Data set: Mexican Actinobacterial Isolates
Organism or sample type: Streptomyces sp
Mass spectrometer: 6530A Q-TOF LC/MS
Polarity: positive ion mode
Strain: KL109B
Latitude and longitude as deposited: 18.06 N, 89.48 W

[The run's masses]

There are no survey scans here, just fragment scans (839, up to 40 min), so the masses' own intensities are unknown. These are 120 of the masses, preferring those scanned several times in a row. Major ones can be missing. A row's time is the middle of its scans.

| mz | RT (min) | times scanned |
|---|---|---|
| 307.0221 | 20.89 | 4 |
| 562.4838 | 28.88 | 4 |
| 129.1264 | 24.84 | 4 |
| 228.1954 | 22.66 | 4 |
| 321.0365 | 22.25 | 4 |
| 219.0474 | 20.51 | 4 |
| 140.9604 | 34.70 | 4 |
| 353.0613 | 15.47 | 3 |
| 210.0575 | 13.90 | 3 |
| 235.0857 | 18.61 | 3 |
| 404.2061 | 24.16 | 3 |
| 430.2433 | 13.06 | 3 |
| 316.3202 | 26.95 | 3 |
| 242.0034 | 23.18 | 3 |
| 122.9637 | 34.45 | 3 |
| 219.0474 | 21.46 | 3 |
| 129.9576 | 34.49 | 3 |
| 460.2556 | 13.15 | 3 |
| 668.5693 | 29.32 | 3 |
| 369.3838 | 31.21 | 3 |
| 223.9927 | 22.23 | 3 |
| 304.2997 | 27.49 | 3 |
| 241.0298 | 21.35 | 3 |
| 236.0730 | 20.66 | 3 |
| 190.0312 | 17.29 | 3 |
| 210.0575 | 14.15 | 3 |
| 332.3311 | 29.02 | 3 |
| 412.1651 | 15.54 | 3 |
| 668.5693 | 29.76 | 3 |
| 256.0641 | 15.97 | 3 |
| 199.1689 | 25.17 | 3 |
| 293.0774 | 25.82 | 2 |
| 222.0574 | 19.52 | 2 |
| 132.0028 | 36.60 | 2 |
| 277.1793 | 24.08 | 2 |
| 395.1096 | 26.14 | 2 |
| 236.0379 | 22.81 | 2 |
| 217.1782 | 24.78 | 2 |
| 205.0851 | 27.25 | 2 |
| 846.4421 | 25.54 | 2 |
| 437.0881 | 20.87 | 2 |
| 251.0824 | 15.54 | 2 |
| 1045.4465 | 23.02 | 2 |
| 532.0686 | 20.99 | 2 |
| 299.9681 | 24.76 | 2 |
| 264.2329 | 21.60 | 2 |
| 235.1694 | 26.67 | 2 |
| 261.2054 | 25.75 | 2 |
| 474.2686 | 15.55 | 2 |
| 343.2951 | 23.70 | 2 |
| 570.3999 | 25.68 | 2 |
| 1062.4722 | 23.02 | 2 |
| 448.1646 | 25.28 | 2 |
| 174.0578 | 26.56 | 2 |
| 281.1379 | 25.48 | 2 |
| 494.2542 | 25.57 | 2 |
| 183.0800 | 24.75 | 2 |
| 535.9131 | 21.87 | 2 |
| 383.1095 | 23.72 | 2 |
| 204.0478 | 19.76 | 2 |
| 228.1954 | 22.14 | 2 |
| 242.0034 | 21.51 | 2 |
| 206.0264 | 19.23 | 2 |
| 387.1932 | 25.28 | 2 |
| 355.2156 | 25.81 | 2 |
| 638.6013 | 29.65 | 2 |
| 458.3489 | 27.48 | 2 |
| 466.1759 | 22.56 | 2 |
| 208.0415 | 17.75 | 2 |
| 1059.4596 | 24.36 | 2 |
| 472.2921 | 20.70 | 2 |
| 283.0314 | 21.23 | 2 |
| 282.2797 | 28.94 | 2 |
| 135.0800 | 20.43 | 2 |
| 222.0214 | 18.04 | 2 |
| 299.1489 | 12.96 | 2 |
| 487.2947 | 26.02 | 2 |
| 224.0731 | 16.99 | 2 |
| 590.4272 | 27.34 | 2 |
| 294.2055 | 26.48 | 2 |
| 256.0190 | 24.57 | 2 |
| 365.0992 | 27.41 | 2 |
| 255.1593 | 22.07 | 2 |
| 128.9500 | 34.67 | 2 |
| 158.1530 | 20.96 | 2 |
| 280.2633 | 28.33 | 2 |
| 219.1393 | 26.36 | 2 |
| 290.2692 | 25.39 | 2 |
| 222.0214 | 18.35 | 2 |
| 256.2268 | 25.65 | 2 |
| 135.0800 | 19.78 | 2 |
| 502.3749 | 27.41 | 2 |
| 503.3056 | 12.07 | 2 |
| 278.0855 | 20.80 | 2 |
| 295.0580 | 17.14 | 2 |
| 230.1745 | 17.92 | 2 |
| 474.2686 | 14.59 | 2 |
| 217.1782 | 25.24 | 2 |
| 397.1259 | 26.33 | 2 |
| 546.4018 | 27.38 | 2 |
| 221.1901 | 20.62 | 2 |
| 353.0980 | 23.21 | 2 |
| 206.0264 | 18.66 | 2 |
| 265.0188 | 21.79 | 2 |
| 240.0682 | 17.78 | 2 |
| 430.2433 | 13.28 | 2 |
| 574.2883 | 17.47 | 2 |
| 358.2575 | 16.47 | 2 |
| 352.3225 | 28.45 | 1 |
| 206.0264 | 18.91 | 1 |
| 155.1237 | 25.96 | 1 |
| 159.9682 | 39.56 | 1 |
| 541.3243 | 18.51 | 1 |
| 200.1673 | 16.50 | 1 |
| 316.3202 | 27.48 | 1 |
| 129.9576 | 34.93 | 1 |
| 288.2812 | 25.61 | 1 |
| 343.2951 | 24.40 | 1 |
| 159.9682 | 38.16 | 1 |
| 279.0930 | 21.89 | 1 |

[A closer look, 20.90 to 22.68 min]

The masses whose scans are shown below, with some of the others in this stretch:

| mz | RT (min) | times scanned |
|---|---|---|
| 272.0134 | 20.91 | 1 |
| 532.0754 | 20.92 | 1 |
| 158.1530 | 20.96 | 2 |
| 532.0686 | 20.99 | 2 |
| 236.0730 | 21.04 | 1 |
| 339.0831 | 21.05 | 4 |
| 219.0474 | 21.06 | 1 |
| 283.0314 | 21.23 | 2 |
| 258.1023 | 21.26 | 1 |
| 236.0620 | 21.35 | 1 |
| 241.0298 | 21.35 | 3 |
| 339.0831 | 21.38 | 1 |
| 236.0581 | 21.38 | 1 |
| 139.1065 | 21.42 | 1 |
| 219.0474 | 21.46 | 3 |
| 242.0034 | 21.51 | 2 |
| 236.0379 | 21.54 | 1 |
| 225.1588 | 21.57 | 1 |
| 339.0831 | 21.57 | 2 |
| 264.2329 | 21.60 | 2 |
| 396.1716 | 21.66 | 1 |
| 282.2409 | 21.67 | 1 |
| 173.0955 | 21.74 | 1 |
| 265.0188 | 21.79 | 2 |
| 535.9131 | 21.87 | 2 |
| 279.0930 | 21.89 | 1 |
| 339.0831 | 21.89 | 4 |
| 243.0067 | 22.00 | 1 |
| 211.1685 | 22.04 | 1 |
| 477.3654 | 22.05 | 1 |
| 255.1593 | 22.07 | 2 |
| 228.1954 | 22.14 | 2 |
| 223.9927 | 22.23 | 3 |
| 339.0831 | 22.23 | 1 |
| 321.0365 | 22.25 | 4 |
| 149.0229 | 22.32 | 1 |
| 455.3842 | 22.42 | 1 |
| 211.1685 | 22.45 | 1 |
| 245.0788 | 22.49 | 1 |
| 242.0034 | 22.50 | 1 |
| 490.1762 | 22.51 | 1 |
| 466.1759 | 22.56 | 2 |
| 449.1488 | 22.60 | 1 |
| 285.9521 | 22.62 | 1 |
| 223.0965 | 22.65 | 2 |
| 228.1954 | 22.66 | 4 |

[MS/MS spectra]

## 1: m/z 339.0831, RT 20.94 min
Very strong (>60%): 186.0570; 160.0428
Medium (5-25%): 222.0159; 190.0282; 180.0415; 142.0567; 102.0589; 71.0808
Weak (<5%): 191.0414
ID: C15H19N2O3S2+; most likely C15H18N2O3S2 as [M+H]+. No structure assigned. (p = 0.95). Likely class: Carboxylic acids and derivatives.
Peak assignments:
- 186.0570 C8H12NO2S+
- 160.0428 C6H10NO2S+

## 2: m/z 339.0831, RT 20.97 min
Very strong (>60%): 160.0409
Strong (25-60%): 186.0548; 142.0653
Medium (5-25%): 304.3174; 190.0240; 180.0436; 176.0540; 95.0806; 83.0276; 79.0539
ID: C15H19N2O3S2+; most likely C15H18N2O3S2 as [M+H]+. No structure assigned. This scan alone may not settle the call. (p = 0.71).
Ranked candidates for C15H18N2O3S2 [M+H]+:
- Pyochelin Methyl Ester, COC(=O)C1CSC(C2CSC(c3ccccc3O)=N2)N1C: 0.27
- Thiazostatin B, CN1C(C2CSC(c3ccccc3O)=N2)SCC1(C)C(=O)O: 0.17
- CCN1C(C(=O)O)CSC1C1CSC(c2ccccc2O)=N1: 0.03
- none of these: 0.53
Peak assignments:
- 186.0548 C11H8NO2+
- 142.0653 C10H8N+
- 79.0539 C6H7+

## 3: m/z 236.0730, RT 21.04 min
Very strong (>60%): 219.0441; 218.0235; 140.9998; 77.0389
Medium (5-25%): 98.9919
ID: The ion is C12H14NO2S+. This scan alone may not settle the call.

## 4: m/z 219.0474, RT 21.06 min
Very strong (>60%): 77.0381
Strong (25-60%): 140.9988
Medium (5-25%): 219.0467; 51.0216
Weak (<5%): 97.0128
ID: C12H10O2S, seen as [M+H]+; assigned to Diphenylsulfone, O=S(=O)(c1ccccc1)c1ccccc1. (p = 0.93).
Ranked candidates for C12H10O2S [M+H]+:
- Diphenylsulfone, O=S(=O)(c1ccccc1)c1ccccc1: 0.93
- none of these: 0.07
Peak assignments:
- 219.0467 precursor
- 140.9988 C6H5O2S+ (piece *S(=O)(=O)c1ccccc1)
- 77.0381 C6H5+ phenyl
- 51.0216 C4H3+

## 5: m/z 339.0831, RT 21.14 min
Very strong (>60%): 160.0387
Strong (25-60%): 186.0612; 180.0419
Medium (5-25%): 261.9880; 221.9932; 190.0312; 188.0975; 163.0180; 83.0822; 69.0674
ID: C15H19N2O3S2+; most likely C15H18N2O3S2 as [M+H]+. No structure assigned. (p = 0.76).
Ranked candidates for C15H18N2O3S2 [M+H]+:
- Pyochelin Methyl Ester, COC(=O)C1CSC(C2CSC(c3ccccc3O)=N2)N1C: 0.43
- Thiazostatin B, CN1C(C2CSC(c3ccccc3O)=N2)SCC1(C)C(=O)O: 0.27
- CCN1C(C(=O)O)CSC1C1CSC(c2ccccc2O)=N1: 0.04
- none of these: 0.26
Peak assignments:
- 190.0312 C10H8NOS+
- 160.0387 C9H6NO2+

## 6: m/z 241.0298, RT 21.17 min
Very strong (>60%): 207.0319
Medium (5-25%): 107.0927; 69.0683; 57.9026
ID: The ion is C12H10NaO2S+. Another ion of the same compound would help confirm this. Much of the strong signal is not assigned to this ion.

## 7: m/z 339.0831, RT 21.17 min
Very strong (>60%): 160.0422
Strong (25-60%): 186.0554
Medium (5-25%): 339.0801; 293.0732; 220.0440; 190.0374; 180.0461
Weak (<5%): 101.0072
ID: C15H19N2O3S2+; most likely C15H18N2O3S2 as [M+H]+. No structure assigned. This scan alone may not settle the call. (p = 0.71).
Ranked candidates for C15H18N2O3S2 [M+H]+:
- Pyochelin Methyl Ester, COC(=O)C1CSC(C2CSC(c3ccccc3O)=N2)N1C: 0.27
- Thiazostatin B, CN1C(C2CSC(c3ccccc3O)=N2)SCC1(C)C(=O)O: 0.17
- CCN1C(C(=O)O)CSC1C1CSC(c2ccccc2O)=N1: 0.03
- none of these: 0.53
Peak assignments:
- 339.0801 precursor
- 186.0554 C11H8NO2+
- 160.0422 C6H10NO2S+

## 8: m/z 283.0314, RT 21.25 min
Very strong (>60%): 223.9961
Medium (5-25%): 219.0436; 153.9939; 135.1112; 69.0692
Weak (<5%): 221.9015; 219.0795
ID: Fragments with one fitting formula: 69.0692 C5H9+. Candidate ion formulas, none certain: C12H9ClFN2O3+ 0.21; C10H11N4O2S2+ 0.15.

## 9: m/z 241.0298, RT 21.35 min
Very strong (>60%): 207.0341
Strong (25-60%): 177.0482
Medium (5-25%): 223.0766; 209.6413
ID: Ion formula probably C12H10NaO2S+. Another ion of the same compound would help confirm this. Much of the strong signal is not assigned to this ion.

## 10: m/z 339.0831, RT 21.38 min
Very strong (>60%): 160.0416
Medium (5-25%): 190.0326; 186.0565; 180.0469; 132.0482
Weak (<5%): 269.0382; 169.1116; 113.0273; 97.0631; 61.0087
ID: [M+H]+ of C15H18N2O3S2; best candidate, uncertain: Pyochelin Methyl Ester, COC(=O)C1CSC(C2CSC(c3ccccc3O)=N2)N1C. This scan alone may not settle the call. (p = 0.58).
Ranked candidates for C15H18N2O3S2 [M+H]+:
- Pyochelin Methyl Ester, COC(=O)C1CSC(C2CSC(c3ccccc3O)=N2)N1C: 0.58
- Thiazostatin B, CN1C(C2CSC(c3ccccc3O)=N2)SCC1(C)C(=O)O: 0.08
- none of these: 0.34
Peak assignments:
- 190.0326 C10H8NOS+
- 180.0469 C9H10NOS+
- 160.0416 C6H10NO2S+
- 132.0482 C5H10NOS+

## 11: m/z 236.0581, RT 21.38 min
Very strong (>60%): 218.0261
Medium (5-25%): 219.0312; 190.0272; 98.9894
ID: Candidate ion formulas, none certain: C8H14NO5S+ 0.64; C11H11ClN3O+ 0.31. If right, neutral C8H13NO5S, [M+H]+.

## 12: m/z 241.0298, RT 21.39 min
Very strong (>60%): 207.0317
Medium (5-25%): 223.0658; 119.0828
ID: Ion formula probably C12H10NaO2S+. Another ion of the same compound would help confirm this. Much of the strong signal is not assigned to this ion.

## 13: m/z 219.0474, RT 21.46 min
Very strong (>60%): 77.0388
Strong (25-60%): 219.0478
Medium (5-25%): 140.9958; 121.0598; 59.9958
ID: [M+H]+ of C12H10O2S, probably Diphenylsulfone, O=S(=O)(c1ccccc1)c1ccccc1. (p = 0.73).
Ranked candidates for C12H10O2S [M+H]+:
- Diphenylsulfone, O=S(=O)(c1ccccc1)c1ccccc1: 0.73
- none of these: 0.27
Peak assignments:
- 219.0478 precursor
- 77.0388 C6H5+ phenyl

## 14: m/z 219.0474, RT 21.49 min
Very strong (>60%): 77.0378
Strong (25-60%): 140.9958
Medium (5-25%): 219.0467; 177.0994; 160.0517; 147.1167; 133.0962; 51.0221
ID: [M+H]+ of C12H10O2S, probably Diphenylsulfone, O=S(=O)(c1ccccc1)c1ccccc1. This scan alone may not settle the call. (p = 0.89).
Ranked candidates for C12H10O2S [M+H]+:
- Diphenylsulfone, O=S(=O)(c1ccccc1)c1ccccc1: 0.89
- none of these: 0.11
Peak assignments:
- 219.0467 precursor
- 77.0378 C6H5+ phenyl
- 51.0221 C4H3+

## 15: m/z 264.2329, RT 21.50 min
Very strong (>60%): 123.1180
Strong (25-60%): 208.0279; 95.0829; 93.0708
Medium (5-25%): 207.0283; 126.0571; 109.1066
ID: Ion formula probably C17H30NO+. Another ion of the same compound would help confirm this. (p = 0.63).
Peak assignments:
- 123.1180 C9H15+
- 93.0708 C7H9+

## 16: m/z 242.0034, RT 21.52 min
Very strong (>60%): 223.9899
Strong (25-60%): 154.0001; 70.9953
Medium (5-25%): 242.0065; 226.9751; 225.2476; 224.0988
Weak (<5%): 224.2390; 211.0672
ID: Candidate ion formulas, none certain: C9H9NO3PS+ 0.38.

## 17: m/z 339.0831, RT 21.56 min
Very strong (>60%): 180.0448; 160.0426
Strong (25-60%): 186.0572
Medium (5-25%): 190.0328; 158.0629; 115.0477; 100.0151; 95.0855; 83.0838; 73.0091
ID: [M+H]+ of C15H18N2O3S2; best candidate, uncertain: Pyochelin Methyl Ester, COC(=O)C1CSC(C2CSC(c3ccccc3O)=N2)N1C. (p = 0.62).
Ranked candidates for C15H18N2O3S2 [M+H]+:
- Pyochelin Methyl Ester, COC(=O)C1CSC(C2CSC(c3ccccc3O)=N2)N1C: 0.62
- Thiazostatin B, CN1C(C2CSC(c3ccccc3O)=N2)SCC1(C)C(=O)O: 0.12
- none of these: 0.26
Peak assignments:
- 190.0328 C10H8NOS+
- 186.0572 C8H12NO2S+
- 160.0426 C6H10NO2S+
- 158.0629 C7H12NOS+
- 95.0855 C7H11+
- 83.0838 C6H11+

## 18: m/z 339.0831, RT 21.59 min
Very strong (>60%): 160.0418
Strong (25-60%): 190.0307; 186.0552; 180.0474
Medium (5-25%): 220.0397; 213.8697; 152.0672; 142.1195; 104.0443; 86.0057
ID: [M+H]+ of C15H18N2O3S2; best candidate, uncertain: Pyochelin Methyl Ester, COC(=O)C1CSC(C2CSC(c3ccccc3O)=N2)N1C. This scan alone may not settle the call. (p = 0.58).
Ranked candidates for C15H18N2O3S2 [M+H]+:
- Pyochelin Methyl Ester, COC(=O)C1CSC(C2CSC(c3ccccc3O)=N2)N1C: 0.58
- Thiazostatin B, CN1C(C2CSC(c3ccccc3O)=N2)SCC1(C)C(=O)O: 0.08
- none of these: 0.34
Peak assignments:
- 220.0397 C11H10NO2S+
- 190.0307 C10H8NOS+
- 186.0552 C11H8NO2+
- 180.0474 C9H10NOS+
- 160.0418 C6H10NO2S+
- 86.0057 C3H4NS+

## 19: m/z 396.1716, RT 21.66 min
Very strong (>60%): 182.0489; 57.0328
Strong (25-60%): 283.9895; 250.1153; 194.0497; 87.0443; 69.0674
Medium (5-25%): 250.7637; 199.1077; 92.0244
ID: Mass differences fit C6H10O4 to 250.1153. Fragments with one fitting formula: 87.0443 C4H7O2+, 57.0328 C3H5O+.

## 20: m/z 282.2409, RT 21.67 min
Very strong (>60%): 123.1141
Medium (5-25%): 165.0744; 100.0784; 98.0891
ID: Ion formula probably C17H32NO2+. This scan alone may not settle the call. Much of the strong signal is not assigned to this ion.

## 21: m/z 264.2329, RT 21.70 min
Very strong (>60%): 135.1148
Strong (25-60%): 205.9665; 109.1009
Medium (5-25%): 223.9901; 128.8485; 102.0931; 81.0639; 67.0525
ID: The ion is C17H30NO+. This scan alone may not settle the call. (p = 0.96).
Peak assignments:
- 135.1148 C10H15+
- 109.1009 C8H13+
- 67.0525 C5H7+

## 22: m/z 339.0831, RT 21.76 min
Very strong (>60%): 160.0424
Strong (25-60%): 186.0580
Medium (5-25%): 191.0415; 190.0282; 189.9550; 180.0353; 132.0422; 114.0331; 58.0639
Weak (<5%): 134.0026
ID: Fragments with one fitting formula: 58.0639 C3H8N+. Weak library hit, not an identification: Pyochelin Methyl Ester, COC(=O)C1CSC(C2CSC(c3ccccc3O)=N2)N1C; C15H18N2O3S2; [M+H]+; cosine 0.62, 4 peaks.

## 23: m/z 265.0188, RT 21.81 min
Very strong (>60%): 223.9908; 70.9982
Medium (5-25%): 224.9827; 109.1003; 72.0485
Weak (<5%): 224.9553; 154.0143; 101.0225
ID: Candidate ion formulas, none certain: C5H11N2NaO7P+ 0.12.

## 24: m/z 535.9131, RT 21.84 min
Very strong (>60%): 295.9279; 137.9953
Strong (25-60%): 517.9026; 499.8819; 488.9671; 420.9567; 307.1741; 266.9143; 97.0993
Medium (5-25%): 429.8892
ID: Mass differences fit H2O to 517.9026. Fragments with one fitting formula: 97.0993 C7H13+.

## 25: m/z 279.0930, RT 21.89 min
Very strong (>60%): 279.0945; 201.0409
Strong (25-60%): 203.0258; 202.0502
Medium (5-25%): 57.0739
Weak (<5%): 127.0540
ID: Ion formula probably C18H16OP+. This scan alone may not settle the call. Much of the strong signal is not assigned to this ion.

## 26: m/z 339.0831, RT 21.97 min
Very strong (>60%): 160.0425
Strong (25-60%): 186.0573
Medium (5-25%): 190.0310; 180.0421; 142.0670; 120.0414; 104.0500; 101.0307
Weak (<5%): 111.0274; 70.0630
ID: C15H19N2O3S2+; most likely C15H18N2O3S2 as [M+H]+. No structure assigned. This scan alone may not settle the call. (p = 0.80).
Peak assignments:
- 190.0310 C10H8NOS+
- 186.0573 C8H12NO2S+
- 160.0425 C6H10NO2S+
- 142.0670 C7H12NS+
- 104.0500 C7H6N+

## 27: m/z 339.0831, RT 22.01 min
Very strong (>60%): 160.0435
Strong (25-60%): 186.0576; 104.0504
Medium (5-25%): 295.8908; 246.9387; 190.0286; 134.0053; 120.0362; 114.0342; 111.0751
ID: C15H19N2O3S2+; most likely C15H18N2O3S2 as [M+H]+. No structure assigned. (p = 0.81). Likely class: Carboxylic acids and derivatives. This scan alone may not settle the call.
Peak assignments:
- 186.0576 C8H12NO2S+
- 160.0435 C6H10NO2S+
- 134.0053 C7H4NS+
- 104.0504 C7H6N+

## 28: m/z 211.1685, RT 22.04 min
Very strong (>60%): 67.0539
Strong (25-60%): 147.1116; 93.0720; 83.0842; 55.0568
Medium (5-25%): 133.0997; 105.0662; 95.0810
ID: Ion formula probably C13H23O2+. (p = 0.65).
Peak assignments:
- 133.0997 C10H13+
- 83.0842 C6H11+
- 67.0539 C5H7+

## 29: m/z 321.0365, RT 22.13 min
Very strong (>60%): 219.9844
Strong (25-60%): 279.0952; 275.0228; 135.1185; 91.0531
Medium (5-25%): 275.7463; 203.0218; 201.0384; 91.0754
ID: C14H13N2O3S2+; most likely C14H12N2O3S2 as [M+H]+. No structure assigned. This scan alone may not settle the call. (p = 0.92).
Ranked candidates for C14H12N2O3S2 [M+H]+:
- CC1(C(=O)O)CSC(c2csc(-c3ccccc3O)n2)=N1 (in silico): 0.14
- none of these: 0.86
Peak assignments:
- 91.0531 C7H7+

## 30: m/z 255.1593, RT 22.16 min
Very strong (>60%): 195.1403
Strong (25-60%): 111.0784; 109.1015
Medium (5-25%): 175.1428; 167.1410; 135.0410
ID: Mass differences fit C6H10O4 to 109.1015. Fragments with one fitting formula: 109.1015 C8H13+.

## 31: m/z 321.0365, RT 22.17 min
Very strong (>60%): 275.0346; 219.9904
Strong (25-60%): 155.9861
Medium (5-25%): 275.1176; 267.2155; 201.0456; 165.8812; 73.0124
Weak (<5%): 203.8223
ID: C14H13N2O3S2+; most likely C14H12N2O3S2 as [M+H]+. No structure assigned. This scan alone may not settle the call. (p = 0.91).
Ranked candidates for C14H12N2O3S2 [M+H]+:
- CC1(C(=O)O)CSC(c2csc(-c3ccccc3O)n2)=N1 (in silico): 0.14
- none of these: 0.86
Peak assignments:
- 219.9904 C10H6NOS2+
- 73.0124 C3H5S+

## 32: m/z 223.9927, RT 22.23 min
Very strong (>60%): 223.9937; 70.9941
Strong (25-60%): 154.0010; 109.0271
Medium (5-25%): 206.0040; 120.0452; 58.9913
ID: Candidate ion formulas, none certain: C9H7NO2PS+ 0.20.

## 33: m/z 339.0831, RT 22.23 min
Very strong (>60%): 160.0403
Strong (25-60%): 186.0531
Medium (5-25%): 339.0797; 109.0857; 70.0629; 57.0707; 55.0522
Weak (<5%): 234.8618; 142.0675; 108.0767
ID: [M+H]+ of C15H18N2O3S2; a weak lead is Pyochelin Methyl Ester, COC(=O)C1CSC(C2CSC(c3ccccc3O)=N2)N1C or something close to it. (p = 0.59).
Ranked candidates for C15H18N2O3S2 [M+H]+:
- Pyochelin Methyl Ester, COC(=O)C1CSC(C2CSC(c3ccccc3O)=N2)N1C: 0.22
- Thiazostatin B, CN1C(C2CSC(c3ccccc3O)=N2)SCC1(C)C(=O)O: 0.08
- none of these: 0.70
Peak assignments:
- 339.0797 precursor
- 160.0403 C9H6NO2+
- 142.0675 C7H12NS+
- 57.0707 C4H9+
- 55.0522 C4H7+

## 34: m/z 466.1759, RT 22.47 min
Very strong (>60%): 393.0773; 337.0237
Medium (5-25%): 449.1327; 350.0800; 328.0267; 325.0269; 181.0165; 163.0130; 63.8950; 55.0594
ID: Candidate ion formulas, none certain: C28H24N3O4+ 0.08.

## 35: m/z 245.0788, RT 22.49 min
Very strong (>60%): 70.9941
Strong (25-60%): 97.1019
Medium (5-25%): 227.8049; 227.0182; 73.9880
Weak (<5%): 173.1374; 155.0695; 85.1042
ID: The ion is C12H14NaO4+. Another ion of the same compound would help confirm this. Much of the strong signal is not assigned to this ion.

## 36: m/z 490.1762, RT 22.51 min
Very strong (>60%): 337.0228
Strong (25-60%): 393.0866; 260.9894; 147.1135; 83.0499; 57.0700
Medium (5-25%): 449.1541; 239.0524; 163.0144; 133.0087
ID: Fragments with one fitting formula: 57.0700 C4H9+.

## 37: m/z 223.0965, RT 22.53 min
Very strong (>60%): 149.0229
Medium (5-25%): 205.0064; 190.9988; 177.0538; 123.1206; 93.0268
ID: [M+H]+ of C12H14O4; best candidate, uncertain: Diethyl phthalate, CCOC(=O)c1ccccc1C(=O)OCC. (p = 0.56).
Ranked candidates for C12H14O4 [M+H]+:
- Diethyl phthalate, CCOC(=O)c1ccccc1C(=O)OCC: 0.56
- Monobutyl phthalate, CCCCOC(=O)c1ccccc1C(=O)O: 0.05
- none of these: 0.39
Peak assignments:
- 177.0538 C10H9O3+
- 149.0229 C8H5O3+

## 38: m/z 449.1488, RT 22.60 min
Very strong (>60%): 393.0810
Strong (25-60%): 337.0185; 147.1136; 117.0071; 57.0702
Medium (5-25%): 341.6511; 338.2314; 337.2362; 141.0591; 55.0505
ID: Ion formula probably C19H31O8P2+. This scan alone may not settle the call. Much of the strong signal is not assigned to this ion.

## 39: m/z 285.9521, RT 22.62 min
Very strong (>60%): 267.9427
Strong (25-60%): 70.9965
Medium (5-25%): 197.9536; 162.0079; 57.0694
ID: Likely inorganic or metal-containing ion. (p = 0.80)

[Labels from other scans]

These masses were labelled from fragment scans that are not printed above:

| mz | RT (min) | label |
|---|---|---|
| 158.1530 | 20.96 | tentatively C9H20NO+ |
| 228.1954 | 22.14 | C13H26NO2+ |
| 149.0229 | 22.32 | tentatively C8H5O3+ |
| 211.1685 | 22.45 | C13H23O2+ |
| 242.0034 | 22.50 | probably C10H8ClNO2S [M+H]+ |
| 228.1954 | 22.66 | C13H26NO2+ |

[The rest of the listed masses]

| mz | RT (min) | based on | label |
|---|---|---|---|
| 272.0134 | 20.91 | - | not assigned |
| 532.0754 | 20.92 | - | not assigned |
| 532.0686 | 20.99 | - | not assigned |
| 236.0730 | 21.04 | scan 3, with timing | probably [M+NH4]+ of the molecule that gives 219.0474 (Diphenylsulfone), usually a lab contaminant |
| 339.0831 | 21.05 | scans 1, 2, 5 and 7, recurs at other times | probably C15H18N2O3S2 [M+H]+ (perhaps background, or a peak's tail) |
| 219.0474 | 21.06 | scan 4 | Diphenylsulfone, C12H10O2S [M+H]+, usually a lab contaminant |
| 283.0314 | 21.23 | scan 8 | not assigned |
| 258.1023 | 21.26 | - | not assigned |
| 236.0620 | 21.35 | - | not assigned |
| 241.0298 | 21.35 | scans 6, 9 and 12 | probably C12H10NaO2S+ (the spectrum may be mixed) |
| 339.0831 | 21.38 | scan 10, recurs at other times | tentatively Pyochelin Methyl Ester, C15H18N2O3S2 [M+H]+ (perhaps background, or a peak's tail) |
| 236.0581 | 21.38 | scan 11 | not assigned |
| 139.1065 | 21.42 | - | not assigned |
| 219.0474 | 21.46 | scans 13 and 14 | likely Diphenylsulfone, C12H10O2S [M+H]+, usually a lab contaminant |
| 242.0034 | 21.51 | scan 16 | not assigned |
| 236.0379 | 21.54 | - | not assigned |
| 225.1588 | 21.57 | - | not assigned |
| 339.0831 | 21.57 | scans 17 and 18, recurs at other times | tentatively Pyochelin Methyl Ester, C15H18N2O3S2 [M+H]+ (perhaps background, or a peak's tail) |
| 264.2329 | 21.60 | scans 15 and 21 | tentatively C17H30NO+ |
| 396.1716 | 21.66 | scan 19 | not assigned |
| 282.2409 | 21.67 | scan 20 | tentatively C17H32NO2+ (the spectrum may be mixed) |
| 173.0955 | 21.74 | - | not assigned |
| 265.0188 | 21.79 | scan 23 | not assigned |
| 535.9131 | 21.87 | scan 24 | not assigned |
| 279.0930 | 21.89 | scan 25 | tentatively C18H16OP+ (the spectrum may be mixed) |
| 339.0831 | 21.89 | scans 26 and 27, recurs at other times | probably C15H18N2O3S2 [M+H]+ (perhaps background, or a peak's tail) |
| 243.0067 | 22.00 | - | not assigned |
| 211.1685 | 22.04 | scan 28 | tentatively C13H23O2+ |
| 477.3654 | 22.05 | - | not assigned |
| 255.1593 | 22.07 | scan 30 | not assigned |
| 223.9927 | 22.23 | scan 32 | not assigned |
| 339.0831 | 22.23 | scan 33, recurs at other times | tentatively Pyochelin Methyl Ester or an isomer, C15H18N2O3S2 [M+H]+ (perhaps background, or a peak's tail) |
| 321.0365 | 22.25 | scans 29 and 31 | probably C14H12N2O3S2 [M+H]+ |
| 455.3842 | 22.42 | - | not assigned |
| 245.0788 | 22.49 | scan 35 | probably C12H14NaO4+ (the spectrum may be mixed) |
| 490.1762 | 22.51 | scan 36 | not assigned |
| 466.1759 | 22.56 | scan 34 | not assigned |
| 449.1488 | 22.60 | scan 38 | tentatively C19H31O8P2+ (the spectrum may be mixed) |
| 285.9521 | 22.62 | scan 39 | probably an inorganic or metal-containing ion |
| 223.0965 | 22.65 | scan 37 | tentatively Diethyl phthalate, C12H14O4 [M+H]+, usually a lab contaminant |

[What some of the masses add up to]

- At 21.06 min, 2 masses probably come from one molecule, Diphenylsulfone (C12H10O2S), usually a lab contaminant: 219.0474 [M+H]+ and 236.0730 [M+NH4]+.